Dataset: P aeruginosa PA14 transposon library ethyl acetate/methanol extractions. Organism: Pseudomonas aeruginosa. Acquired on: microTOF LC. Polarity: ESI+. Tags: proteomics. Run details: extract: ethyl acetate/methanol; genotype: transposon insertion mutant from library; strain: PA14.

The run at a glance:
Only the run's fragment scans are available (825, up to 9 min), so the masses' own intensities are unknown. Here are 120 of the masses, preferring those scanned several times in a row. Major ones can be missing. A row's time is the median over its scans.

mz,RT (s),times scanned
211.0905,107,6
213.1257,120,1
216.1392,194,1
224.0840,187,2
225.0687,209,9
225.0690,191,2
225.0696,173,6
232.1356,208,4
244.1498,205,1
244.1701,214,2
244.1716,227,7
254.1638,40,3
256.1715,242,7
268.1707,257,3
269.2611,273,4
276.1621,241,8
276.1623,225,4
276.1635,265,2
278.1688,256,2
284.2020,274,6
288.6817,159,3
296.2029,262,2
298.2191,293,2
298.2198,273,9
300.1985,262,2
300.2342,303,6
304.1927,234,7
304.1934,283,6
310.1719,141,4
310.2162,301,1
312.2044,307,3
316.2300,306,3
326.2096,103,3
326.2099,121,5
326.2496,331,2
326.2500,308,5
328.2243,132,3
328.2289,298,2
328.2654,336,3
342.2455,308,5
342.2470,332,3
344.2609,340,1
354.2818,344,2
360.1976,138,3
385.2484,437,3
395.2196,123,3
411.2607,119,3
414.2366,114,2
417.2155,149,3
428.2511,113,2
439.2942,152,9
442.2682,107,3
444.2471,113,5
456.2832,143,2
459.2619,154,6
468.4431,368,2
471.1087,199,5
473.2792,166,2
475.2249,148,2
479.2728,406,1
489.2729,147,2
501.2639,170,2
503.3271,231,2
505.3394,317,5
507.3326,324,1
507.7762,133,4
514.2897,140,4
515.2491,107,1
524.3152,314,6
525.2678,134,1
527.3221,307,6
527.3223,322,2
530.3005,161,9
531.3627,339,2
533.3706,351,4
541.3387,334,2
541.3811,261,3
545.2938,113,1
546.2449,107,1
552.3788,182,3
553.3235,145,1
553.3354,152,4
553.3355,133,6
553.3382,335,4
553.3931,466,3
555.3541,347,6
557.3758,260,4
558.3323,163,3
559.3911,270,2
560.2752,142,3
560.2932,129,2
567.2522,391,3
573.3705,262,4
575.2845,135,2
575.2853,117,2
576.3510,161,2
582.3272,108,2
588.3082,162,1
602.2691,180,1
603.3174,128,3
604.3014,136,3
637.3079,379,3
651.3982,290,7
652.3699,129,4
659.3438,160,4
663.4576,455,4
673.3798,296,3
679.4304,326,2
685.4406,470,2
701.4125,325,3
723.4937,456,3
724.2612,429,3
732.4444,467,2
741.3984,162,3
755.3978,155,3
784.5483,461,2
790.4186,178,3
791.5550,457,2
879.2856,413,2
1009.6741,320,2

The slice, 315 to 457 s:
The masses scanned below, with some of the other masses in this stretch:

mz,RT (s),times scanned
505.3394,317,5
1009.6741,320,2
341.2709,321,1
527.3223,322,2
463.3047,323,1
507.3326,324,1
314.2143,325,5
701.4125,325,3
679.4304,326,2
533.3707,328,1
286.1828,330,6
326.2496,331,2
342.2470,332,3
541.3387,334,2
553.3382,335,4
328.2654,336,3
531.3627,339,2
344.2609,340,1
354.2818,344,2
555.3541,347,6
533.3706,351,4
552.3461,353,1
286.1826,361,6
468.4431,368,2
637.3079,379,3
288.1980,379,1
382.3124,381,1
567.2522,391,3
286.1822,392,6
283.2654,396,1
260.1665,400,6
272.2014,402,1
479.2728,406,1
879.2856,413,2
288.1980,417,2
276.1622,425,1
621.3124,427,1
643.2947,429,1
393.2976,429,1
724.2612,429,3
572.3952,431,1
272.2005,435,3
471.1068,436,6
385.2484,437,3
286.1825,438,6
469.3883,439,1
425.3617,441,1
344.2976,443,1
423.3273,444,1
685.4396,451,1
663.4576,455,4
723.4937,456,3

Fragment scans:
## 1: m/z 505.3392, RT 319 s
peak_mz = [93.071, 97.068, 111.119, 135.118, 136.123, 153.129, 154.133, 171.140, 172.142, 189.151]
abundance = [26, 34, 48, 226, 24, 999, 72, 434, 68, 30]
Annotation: Likely Rha-C10-C10, CCCCCCCC(CC(=O)O)OC(=O)CC(CCCCCCC)OC1OC(C)C(O)C(O)C1O or a close isomer (C26H48O9, [M+H]+). Some main peaks are unassigned, so the spectrum may be mixed.

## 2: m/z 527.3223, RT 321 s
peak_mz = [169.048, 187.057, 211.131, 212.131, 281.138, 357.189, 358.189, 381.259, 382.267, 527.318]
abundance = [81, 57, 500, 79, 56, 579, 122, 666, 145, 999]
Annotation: Elutes with scan 1, and the two masses fit one molecule, C26H48O9, as [M+H]+ there and [M+Na]+ here. Likely Rha-C10-C10, CCCCCCCC(CC(=O)O)OC(=O)CC(CCCCCCC)OC1OC(C)C(O)C(O)C1O or a close isomer (C26H48O9, [M+Na]+). (p = 0.77). Class: Fatty Acyls.
Assigned peaks:
- 187.057 = C6H12NaO5+
- 381.259 = C20H38NaO5+
- 527.318 = precursor

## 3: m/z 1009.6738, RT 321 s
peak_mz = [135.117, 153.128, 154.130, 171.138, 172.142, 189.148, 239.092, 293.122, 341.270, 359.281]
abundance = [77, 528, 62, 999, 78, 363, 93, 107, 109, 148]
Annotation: Comes out with scan 1, and the two masses fit one molecule, C26H48O9, as [M+H]+ there and [2M+H]+ here. Tentatively Rha-C10-C10, CCCCCCCC(CC(=O)O)OC(=O)CC(CCCCCCC)OC1OC(C)C(O)C(O)C1O or a related isomer (C26H48O9, [2M+H]+). (p = 0.62). Class: Fatty Acyls. Another ion of the same compound would help confirm this.
Assigned peaks:
- 135.117 = C10H15+
- 153.128 = C10H17O+
- 171.138 = C10H19O2+
- 189.148 = C10H21O3+
- 239.092 = C12H15O5+
- 293.122 = C12H21O8+
- 341.270 = C20H37O4+
- 359.281 = C20H39O5+

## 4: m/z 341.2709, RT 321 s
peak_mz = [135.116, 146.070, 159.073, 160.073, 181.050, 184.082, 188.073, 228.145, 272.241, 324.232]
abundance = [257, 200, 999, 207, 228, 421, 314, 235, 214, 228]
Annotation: Best ion formula, uncertain: C20H37O4+. Another ion of the same compound would help confirm this. Some main peaks are unassigned, so the spectrum may be mixed.

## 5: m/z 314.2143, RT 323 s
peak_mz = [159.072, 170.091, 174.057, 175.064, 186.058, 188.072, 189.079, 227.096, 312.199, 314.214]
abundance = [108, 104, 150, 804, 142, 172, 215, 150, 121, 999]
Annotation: Best ion formula, uncertain: C20H28NO2+. (p = 0.57).
Assigned peaks:
- 174.057 = C10H8NO2+
- 188.072 = C11H10NO2+
- 314.214 = precursor
Structure candidates for C20H27NO2 [M+H]+, most likely first:
- 1-hydroxy-2-[(Z)-undec-4-enyl]quinolin-4-one, CCCCCCC=CCCCc1cc(=O)c2ccccc2n1O: 14%
- 1-methoxy-3-methyl-2-[(E)-non-2-enyl]quinolin-4-one, CCCCCCC=CCc1c(C)c(=O)c2ccccc2n1OC: 5%
- none of these: 81%

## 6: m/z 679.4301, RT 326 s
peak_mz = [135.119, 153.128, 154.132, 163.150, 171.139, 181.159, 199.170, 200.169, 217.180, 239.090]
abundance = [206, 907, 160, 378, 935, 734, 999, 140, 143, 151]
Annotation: Tentatively CCCCCCCCCC(CC(=O)OC(CCCCCCC)CC(=O)O)OC1OC(C)C(O)C(O)C1OC1OC(C)C(O)C(O)C1O or a related isomer (C34H62O13, [M+H]+). (p = 0.52). Class: Fatty Acyls.
Assigned peaks:
- 153.128 = C10H17O+
- 163.150 = C12H19+
- 171.139 = C10H19O2+
- 181.159 = C12H21O+
- 199.170 = C12H23O2+
- 217.180 = C12H25O3+
- 239.090 = C12H15O5+
Structure candidates for C34H62O13 [M+H]+, most likely first:
- CCCCCCCCCC(CC(=O)OC(CCCCCCC)CC(=O)O)OC1OC(C)C(O)C(O)C1OC1OC(C)C(O)C(O)C1O: 18%
- CCCCCCCCCC(CC(=O)O)OC(=O)CC(CCCCCCC)OC1OC(C)C(O)C(O)C1OC1OC(C)C(O)C(O)C1O: 14%
- none of these: 68%

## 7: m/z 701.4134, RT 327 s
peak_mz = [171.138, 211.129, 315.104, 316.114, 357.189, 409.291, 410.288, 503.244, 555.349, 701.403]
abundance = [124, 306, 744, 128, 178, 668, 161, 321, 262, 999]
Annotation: Appears at about the same time as scan 6, and the two masses fit one molecule, C34H62O13, as [M+H]+ there and [M+Na]+ here. The ion is then C34H62NaO13+.
Assigned peaks:
- 171.138 = C10H19O2+
- 211.129 = C10H20NaO3+
- 555.349 = C28H52NaO9+
- 701.403 = precursor

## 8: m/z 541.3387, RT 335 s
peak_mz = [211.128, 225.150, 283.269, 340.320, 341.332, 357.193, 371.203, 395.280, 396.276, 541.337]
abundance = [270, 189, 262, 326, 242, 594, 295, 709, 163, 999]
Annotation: Best ion formula, uncertain: C27H50NaO9+. This scan alone may not settle the call. (p = 0.76).
Assigned peaks:
- 211.128 = C10H20NaO3+
- 225.150 = C13H21O3+
- 357.193 = C18H29O7+
- 541.337 = precursor

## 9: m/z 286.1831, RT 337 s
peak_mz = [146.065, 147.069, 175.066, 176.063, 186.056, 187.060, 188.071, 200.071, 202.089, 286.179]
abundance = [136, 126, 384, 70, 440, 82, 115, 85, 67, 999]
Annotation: Best ion formula, uncertain: C18H24NO2+. (p = 0.58).
Assigned peaks:
- 186.056 = C11H8NO2+
- 188.071 = C11H10NO2+
- 200.071 = C12H10NO2+
- 286.179 = precursor
Structure candidates for C18H23NO2 [M+H]+, most likely first:
- 1-hydroxy-2-(non-1-en-1-yl)quinolin-4-one, CCCCCCCC=Cc1cc(=O)c2ccccc2n1O: 21%
- 3-(3-cyclohexylpropyl)-4-hydroxy-1H-quinolin-2-one, O=c1[nH]c2ccccc2c(O)c1CCCC1CCCCC1: 3%
- none of these: 76%

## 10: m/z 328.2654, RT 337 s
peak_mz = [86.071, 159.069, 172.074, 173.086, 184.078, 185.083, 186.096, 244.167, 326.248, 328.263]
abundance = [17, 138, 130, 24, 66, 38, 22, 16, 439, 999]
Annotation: The ion is C22H34NO+.

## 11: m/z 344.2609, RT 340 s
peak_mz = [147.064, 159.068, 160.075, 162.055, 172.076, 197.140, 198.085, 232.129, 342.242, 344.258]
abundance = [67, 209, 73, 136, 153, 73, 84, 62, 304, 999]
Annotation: The ion is C22H34NO2+. This scan alone may not settle the call.

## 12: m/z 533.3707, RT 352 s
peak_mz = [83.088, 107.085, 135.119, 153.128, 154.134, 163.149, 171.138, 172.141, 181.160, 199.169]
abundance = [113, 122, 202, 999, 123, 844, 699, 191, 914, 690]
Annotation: Tentatively CCCCCCCCCC(CC(=O)OC(CCCCCCC)CC(=O)O)OC1OC(C)C(O)C(O)C1O or a related isomer (C28H52O9, [M+H]+). (p = 0.52). Class: Fatty Acyls.
Assigned peaks:
- 107.085 = C8H11+
- 153.128 = C10H17O+
- 163.149 = C12H19+
- 171.138 = C10H19O2+
- 181.160 = C12H21O+
- 199.169 = C12H23O2+
Structure candidates for C28H52O9 [M+H]+, most likely first:
- CCCCCCCCCC(CC(=O)OC(CCCCCCC)CC(=O)O)OC1OC(C)C(O)C(O)C1O: 26%
- CCCCCCCCCC(CC(=O)O)OC(=O)CC(CCCCCCC)OC1OC(C)C(O)C(O)C1O: 18%
- none of these: 56%

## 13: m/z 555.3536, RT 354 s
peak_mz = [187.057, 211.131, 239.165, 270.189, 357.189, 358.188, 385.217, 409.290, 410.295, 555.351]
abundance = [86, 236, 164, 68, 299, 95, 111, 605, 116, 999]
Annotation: Appears at about the same time as scan 12, and the two masses fit one molecule, C28H52O9, as [M+H]+ there and [M+Na]+ here. From this scan alone: Tentatively CCCCCCCCCC(CC(=O)O)OC(=O)CC(CCCCCCC)OC1OC(C)C(O)C(O)C1O or a related isomer (C28H52O9, [M+Na]+). (p = 0.51).
Assigned peaks:
- 187.057 = C6H12NaO5+
- 239.165 = C14H23O3+
- 385.217 = C18H34NaO7+
- 409.290 = C22H42NaO5+
- 555.351 = precursor
Structure candidates for C28H52O9 [M+Na]+, most likely first:
- CCCCCCCCCC(CC(=O)O)OC(=O)CC(CCCCCCC)OC1OC(C)C(O)C(O)C1O: 41%
- CCCCCCCCCC(CC(=O)OC(CCCCCCC)CC(=O)O)OC1OC(C)C(O)C(O)C1O: 14%
- none of these: 45%

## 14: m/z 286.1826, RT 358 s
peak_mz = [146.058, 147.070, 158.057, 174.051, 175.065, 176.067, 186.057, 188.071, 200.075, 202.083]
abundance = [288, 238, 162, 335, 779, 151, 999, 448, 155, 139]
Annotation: Likely formula C18H23NO2 ([M+H]+, ion C18H24NO2+).

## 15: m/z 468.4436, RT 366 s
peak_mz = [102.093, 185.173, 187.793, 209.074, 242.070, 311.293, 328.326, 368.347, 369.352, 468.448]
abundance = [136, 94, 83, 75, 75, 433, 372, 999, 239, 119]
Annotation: Tentatively CCCCCCCCCCCCCCCCCC(=O)OCCN1C(C)(C)CC(O)CC1(C)C or a related isomer (C29H57NO3, [M+H]+). (p = 0.66).
Assigned peaks:
- 102.093 = C5H12NO+
- 311.293 = C20H39O2+

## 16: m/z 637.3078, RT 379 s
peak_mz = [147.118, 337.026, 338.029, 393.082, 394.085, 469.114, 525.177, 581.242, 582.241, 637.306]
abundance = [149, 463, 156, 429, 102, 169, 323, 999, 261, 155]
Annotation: Best ion formula, uncertain: C33H51O8P2+. (p = 0.58).
Assigned peaks:
- 147.118 = C11H15+
- 393.082 = C15H23O8P2+
- 469.114 = C21H27O8P2+
- 525.177 = C25H35O8P2+
- 581.242 = C29H43O8P2+
- 637.306 = precursor
Structure candidates for C33H50O8P2 [M+H]+, most likely first:
- CC(C)(C)c1ccc(OP2(=O)OCC3(CO2)COP(=O)(Oc2ccc(C(C)(C)C)cc2C(C)(C)C)OC3)c(C(C)(C)C)c1: 47%
- none of these: 53%

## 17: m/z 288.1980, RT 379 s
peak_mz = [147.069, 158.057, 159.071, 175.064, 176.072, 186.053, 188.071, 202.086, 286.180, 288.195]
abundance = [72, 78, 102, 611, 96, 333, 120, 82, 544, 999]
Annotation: Reads as calcium adduct ion (CaC17H30N+). (p = 0.56)

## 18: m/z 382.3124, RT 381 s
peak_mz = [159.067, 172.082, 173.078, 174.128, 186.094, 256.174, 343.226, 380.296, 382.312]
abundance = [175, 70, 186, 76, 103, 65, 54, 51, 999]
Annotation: The ion is C26H40NO+. This scan alone may not settle the call.

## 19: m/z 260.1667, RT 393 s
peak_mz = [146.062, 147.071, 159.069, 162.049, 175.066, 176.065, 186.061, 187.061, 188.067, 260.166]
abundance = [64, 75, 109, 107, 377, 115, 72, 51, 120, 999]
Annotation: Likely formula C16H21NO2 ([M+H]+, ion C16H22NO2+).

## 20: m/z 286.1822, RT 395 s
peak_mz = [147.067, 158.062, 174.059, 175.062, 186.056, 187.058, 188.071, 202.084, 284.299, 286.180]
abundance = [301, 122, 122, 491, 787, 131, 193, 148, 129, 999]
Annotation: Best ion formula, uncertain: C18H24NO2+. (p = 0.68).
Assigned peaks:
- 186.056 = C11H8NO2+
- 188.071 = C11H10NO2+
- 202.084 = C12H12NO2+
- 286.180 = precursor
Structure candidates for C18H23NO2 [M+H]+, most likely first:
- 1-hydroxy-2-(non-1-en-1-yl)quinolin-4-one, CCCCCCCC=Cc1cc(=O)c2ccccc2n1O: 21%
- 1-hydroxy-2-[(E)-non-2-enyl]quinolin-4-one, CCCCCCC=CCc1cc(=O)c2ccccc2n1O: 7%
- none of these: 72%

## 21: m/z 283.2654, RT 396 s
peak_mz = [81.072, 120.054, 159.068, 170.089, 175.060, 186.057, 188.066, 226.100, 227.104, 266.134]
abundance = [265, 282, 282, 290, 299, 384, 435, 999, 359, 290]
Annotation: Best ion formula, uncertain: C18H35O2+. This scan alone may not settle the call. Some main peaks are unassigned, so the spectrum may be mixed.

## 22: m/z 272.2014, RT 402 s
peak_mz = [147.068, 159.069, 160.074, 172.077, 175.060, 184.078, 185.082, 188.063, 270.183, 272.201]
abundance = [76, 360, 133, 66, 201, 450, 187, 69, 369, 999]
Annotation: [M+H]+ of C18H25NO; best candidate, uncertain: 2-Nonylquinolin-4(1h)-One, CCCCCCCCCc1cc(=O)c2ccccc2[nH]1.

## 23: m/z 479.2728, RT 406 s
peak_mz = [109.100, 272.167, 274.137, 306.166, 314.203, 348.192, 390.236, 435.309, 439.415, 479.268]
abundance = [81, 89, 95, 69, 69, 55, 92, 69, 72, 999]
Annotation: Best ion formula, uncertain: C28H41NaO3P+. Another ion of the same compound would help confirm this.

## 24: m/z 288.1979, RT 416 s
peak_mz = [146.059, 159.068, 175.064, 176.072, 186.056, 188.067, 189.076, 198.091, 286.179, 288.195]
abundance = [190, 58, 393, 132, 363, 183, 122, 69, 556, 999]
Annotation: Reads as calcium adduct ion (CaC17H30N+). (p = 0.56)

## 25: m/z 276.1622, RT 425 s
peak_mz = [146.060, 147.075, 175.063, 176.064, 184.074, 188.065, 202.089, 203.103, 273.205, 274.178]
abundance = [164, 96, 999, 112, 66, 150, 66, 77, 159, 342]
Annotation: Best ion formula, uncertain: C16H22NO3+. (p = 0.67).
Assigned peaks:
- 146.060 = C9H8NO+
- 202.089 = C12H12NO2+

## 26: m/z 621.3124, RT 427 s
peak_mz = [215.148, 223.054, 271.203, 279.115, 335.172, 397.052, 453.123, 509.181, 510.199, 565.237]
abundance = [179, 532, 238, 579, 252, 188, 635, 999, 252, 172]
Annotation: Likely formula C33H50O7P2 ([M+H]+, ion C33H51O7P2+). This scan alone may not settle the call. (p = 0.85).
Assigned peaks:
- 271.203 = C19H27O+
- 453.123 = C21H27O7P2+
- 509.181 = C25H35O7P2+
Structure candidates for C33H50O7P2 [M+H]+, most likely first:
- CC(C)(C)c1ccc(OP2OCC3(CO2)COP(=O)(Oc2ccc(C(C)(C)C)cc2C(C)(C)C)OC3)c(C(C)(C)C)c1: 11%
- none of these: 89%

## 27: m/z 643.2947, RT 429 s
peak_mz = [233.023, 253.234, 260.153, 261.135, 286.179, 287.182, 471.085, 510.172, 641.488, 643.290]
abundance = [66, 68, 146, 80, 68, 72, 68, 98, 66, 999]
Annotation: Comes out with scan 26, and the two masses fit one molecule, C33H50O7P2, as [M+H]+ there and [M+Na]+ here. That would make the ion C33H50NaO7P2+.

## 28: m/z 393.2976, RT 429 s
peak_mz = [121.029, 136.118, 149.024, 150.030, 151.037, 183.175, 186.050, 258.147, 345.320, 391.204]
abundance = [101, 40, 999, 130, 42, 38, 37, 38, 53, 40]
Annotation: Likely formula C22H42O4 ([M+Na]+, ion C22H42NaO4+).

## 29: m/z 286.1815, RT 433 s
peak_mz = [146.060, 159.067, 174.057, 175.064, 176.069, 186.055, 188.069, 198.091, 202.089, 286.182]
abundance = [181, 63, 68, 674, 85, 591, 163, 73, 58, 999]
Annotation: Reads as calcium adduct ion (CaC15H29NNa+). (p = 0.79)

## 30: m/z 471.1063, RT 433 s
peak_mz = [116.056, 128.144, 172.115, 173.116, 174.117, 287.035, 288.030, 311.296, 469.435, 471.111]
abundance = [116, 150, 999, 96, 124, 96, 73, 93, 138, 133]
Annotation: Best ion formula, uncertain: C26H16N4NaO4+. Another ion of the same compound would help confirm this.

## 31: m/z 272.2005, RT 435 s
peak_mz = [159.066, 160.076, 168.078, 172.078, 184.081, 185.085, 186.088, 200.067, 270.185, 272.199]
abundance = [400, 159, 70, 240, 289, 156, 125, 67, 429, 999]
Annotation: Best ion formula, uncertain: C18H26NO+. This scan alone may not settle the call.

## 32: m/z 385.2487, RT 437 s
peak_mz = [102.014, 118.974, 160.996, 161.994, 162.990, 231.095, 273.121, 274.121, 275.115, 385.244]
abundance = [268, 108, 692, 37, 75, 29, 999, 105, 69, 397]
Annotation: Likely formula C19H36N4S2 ([M+H]+, ion C19H37N4S2+). (p = 0.71).
Assigned peaks:
- 118.974 = C2H3N2S2+
- 273.121 = C11H21N4S2+
- 385.244 = precursor
Structure candidates for C19H36N4S2 [M+H]+, most likely first:
- 6-(dioctylamino)-1H-1,3,5-triazine-2,4-dithione, CCCCCCCCN(CCCCCCCC)c1nc(=S)[nH]c(=S)[nH]1: 10%
- 6-[bis(2-ethylhexyl)amino]-1H-1,3,5-triazine-2,4-dithione, CCCCC(CC)CN(CC(CC)CCCC)c1nc(=S)[nH]c(=S)[nH]1: 6%
- none of these: 84%

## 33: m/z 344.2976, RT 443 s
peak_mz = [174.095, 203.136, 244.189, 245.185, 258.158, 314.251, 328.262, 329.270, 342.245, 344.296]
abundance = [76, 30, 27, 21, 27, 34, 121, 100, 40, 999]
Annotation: Best ion formula, uncertain: C23H38NO+. This scan alone may not settle the call. (p = 0.70).
Assigned peaks:
- 314.251 = C21H32NO+
- 328.262 = C22H34NO+
- 344.296 = precursor

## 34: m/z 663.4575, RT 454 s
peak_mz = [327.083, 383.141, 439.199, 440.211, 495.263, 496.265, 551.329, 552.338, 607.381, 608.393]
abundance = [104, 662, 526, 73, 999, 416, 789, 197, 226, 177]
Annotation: Best ion formula, uncertain: C42H64O4P+. This scan alone may not settle the call. (p = 0.69).
Assigned peaks:
- 383.141 = C22H24O4P+
- 439.199 = C26H32O4P+
- 495.263 = C30H40O4P+
- 551.329 = C34H48O4P+
Structure candidates for C42H63O4P [M+H]+, most likely first:
- Tris(2,4-di-tert-butylphenyl)phosphate, CC(C)(C)c1ccc(OP(=O)(Oc2ccc(C(C)(C)C)cc2C(C)(C)C)Oc2ccc(C(C)(C)C)cc2C(C)(C)C)c(C(C)(C)C)c1: 18%
- tris(2,6-ditert-butylphenyl) phosphate, CC(C)(C)c1cccc(C(C)(C)C)c1OP(=O)(Oc1c(C(C)(C)C)cccc1C(C)(C)C)Oc1c(C(C)(C)C)cccc1C(C)(C)C: 3%
- tris(2,5-ditert-butylphenyl) phosphate, CC(C)(C)c1ccc(C(C)(C)C)c(OP(=O)(Oc2cc(C(C)(C)C)ccc2C(C)(C)C)Oc2cc(C(C)(C)C)ccc2C(C)(C)C)c1: 3%
- none of these: 76%

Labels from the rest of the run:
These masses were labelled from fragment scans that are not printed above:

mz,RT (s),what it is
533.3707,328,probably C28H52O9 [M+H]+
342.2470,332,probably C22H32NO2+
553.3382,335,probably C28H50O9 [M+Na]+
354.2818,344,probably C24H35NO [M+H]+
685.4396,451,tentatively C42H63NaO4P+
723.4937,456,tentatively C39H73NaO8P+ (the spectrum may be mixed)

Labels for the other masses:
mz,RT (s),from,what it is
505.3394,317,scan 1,"likely Rha-C10-C10 or an isomer, C26H48O9 [M+H]+ (the spectrum may be mixed)"
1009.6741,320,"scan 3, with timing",probably [2M+H]+ of the molecule that gives 505.3394 (likely Rha-C10-C10 or an isomer)
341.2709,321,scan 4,tentatively C20H37O4+ (the spectrum may be mixed)
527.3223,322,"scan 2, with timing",probably [M+Na]+ of the molecule that gives 505.3394 (likely Rha-C10-C10 or an isomer)
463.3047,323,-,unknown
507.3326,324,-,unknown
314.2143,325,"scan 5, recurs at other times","tentatively C20H28NO2+ (perhaps background, or a peak's tail)"
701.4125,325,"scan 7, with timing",probably [M+Na]+ of the molecule that gives 679.4304 (C34H62O13)
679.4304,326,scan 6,"tentatively CCCCCCCCCC(CC(=O)OC(CCCCCCC)CC(=O)O)OC1OC(C)C(O)C(O)C1OC1OC(C)C(O)C(O)C1O or an isomer, C34H62O13 [M+H]+"
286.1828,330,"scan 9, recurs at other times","tentatively C18H24NO2+ (perhaps background, or a peak's tail)"
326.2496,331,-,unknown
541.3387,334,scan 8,tentatively C27H50NaO9+
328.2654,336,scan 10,probably C22H34NO+
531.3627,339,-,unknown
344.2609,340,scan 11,probably C22H34NO2+
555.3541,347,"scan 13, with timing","tentatively CCCCCCCCCC(CC(=O)O)OC(=O)CC(CCCCCCC)OC1OC(C)C(O)C(O)C1O or an isomer, C28H52O9 [M+Na]+, though it may just be [M+Na]+ of the molecule that gives 533.3706 (C28H52O9)"
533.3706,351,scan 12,"tentatively CCCCCCCCCC(CC(=O)OC(CCCCCCC)CC(=O)O)OC1OC(C)C(O)C(O)C1O or an isomer, C28H52O9 [M+H]+"
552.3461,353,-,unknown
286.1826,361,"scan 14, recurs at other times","probably C18H23NO2 [M+H]+ (perhaps background, or a peak's tail)"
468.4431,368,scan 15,"tentatively CCCCCCCCCCCCCCCCCC(=O)OCCN1C(C)(C)CC(O)CC1(C)C or an isomer, C29H57NO3 [M+H]+, usually a lab contaminant"
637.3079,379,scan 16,tentatively C33H51O8P2+
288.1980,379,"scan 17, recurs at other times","probably a calcium adduct ion (perhaps background, or a peak's tail)"
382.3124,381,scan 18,probably C26H40NO+
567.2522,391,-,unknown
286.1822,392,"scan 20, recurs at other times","tentatively C18H24NO2+ (perhaps background, or a peak's tail)"
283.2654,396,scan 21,tentatively C18H35O2+ (the spectrum may be mixed)
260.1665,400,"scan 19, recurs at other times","probably C16H21NO2 [M+H]+ (perhaps background, or a peak's tail)"
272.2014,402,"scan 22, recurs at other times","tentatively 2-Nonylquinolin-4(1h)-One, C18H25NO [M+H]+ (perhaps background, or a peak's tail)"
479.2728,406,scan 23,tentatively C28H41NaO3P+
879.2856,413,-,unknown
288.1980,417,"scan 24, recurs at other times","probably a calcium adduct ion (perhaps background, or a peak's tail)"
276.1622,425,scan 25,tentatively C16H22NO3+
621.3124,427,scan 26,probably C33H50O7P2 [M+H]+
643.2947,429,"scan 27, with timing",probably [M+Na]+ of the molecule that gives 621.3124 (C33H50O7P2)
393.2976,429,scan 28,probably C22H42O4 [M+Na]+
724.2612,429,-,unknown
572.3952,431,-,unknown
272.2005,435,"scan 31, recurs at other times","tentatively C18H26NO+ (perhaps background, or a peak's tail)"
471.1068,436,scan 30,tentatively C26H16N4NaO4+
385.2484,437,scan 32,probably C19H36N4S2 [M+H]+
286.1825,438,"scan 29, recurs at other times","probably a calcium adduct ion (perhaps background, or a peak's tail)"
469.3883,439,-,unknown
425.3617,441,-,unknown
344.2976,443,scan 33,tentatively C23H38NO+
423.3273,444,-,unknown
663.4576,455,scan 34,tentatively C42H64O4P+

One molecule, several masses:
- At 317 s, 3 masses probably come from one molecule, likely Rha-C10-C10 or an isomer (C26H48O9): 505.3394 [M+H]+, 527.3223 [M+Na]+ and 1009.6741 [2M+H]+.
- At 326 s, 2 masses probably come from one molecule, tentatively CCCCCCCCCC(CC(=O)OC(CCCCCCC)CC(=O)O)OC1OC(C)C(O)C(O)C1OC1OC(C)C(O)C(O)C1O or an isomer (C34H62O13): 679.4304 [M+H]+ and 701.4125 [M+Na]+.
- At 427 s, 2 masses probably come from one molecule, C33H50O7P2: 621.3124 [M+H]+ and 643.2947 [M+Na]+.